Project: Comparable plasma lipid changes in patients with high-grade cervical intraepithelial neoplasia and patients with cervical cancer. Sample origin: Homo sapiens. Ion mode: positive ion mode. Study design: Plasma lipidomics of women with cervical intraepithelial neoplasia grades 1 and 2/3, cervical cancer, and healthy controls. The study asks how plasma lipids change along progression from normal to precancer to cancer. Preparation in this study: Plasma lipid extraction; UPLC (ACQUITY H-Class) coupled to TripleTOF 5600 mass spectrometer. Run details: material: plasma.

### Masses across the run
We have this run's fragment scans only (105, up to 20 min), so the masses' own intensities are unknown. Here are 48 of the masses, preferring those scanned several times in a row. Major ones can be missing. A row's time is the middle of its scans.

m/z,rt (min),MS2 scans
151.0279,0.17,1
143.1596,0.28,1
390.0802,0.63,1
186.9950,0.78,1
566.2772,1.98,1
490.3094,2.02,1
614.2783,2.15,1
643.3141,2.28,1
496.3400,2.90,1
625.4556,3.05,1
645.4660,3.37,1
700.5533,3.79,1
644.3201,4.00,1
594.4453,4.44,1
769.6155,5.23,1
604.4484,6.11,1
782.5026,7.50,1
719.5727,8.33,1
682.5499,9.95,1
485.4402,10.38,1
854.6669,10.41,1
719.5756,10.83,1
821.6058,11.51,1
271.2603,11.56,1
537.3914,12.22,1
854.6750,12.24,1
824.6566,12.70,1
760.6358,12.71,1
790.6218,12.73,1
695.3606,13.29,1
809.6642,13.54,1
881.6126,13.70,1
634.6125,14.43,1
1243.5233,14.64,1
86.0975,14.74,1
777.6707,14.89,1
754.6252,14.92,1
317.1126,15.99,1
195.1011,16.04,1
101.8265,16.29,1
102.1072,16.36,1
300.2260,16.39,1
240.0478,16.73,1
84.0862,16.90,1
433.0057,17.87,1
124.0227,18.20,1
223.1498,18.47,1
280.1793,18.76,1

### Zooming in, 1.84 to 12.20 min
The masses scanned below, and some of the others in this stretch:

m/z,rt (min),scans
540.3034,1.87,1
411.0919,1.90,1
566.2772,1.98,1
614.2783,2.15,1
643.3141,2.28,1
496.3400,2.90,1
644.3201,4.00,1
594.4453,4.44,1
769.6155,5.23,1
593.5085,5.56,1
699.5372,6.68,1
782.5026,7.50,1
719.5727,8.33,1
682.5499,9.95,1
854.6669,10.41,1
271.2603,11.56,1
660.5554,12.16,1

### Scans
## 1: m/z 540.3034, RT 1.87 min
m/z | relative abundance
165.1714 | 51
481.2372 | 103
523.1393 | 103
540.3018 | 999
Ion formula probably C26H48NNaO7P+. A better scan would help confirm this.

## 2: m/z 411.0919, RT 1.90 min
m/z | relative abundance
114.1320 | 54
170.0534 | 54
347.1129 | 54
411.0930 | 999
C18H24BrN2O4+; most likely C18H23BrN2O4 as [M+H]+. No structure assigned.

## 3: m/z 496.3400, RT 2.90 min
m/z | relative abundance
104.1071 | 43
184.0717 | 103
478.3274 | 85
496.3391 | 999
Ion formula probably C24H51NO7P+. Likely class: Glycerophospholipids.
Peaks:
  496.3391: precursor
  478.3274: C24H49NO6P+ loss of H2O
  184.0717: C5H15NO4P+
  104.1071: C5H14NO+

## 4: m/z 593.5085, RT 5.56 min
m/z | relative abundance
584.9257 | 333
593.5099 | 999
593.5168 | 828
Likely inorganic or metal-containing ion. A better scan would help confirm this.

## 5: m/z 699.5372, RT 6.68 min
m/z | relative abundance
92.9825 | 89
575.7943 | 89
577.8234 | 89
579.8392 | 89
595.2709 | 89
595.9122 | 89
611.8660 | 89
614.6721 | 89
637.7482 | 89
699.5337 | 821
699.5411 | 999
Likely inorganic or metal-containing ion.

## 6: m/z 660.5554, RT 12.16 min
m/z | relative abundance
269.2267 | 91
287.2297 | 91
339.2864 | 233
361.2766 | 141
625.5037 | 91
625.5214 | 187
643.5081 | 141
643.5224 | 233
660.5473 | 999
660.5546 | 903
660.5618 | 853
Ion formula C41H74NO5+; adduct and structure open. A better scan would help confirm this.
Peaks:
  660.5618: precursor
  660.5546: precursor
  625.5214: C41H69O4+ loss of H2O + NH3
  339.2864: C21H39O3+
  269.2267: C20H29+

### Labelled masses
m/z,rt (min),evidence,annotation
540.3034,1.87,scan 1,tentatively C26H48NNaO7P+
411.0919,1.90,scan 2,probably C18H23BrN2O4 [M+H]+
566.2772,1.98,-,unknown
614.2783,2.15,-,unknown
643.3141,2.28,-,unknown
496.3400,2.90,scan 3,tentatively C24H51NO7P+
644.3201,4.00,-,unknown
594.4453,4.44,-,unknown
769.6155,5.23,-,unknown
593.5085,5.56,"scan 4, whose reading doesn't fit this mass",unknown
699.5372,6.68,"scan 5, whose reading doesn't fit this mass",unknown
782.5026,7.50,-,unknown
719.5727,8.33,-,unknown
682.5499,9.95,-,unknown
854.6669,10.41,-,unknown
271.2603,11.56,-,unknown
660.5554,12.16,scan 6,probably C41H74NO5+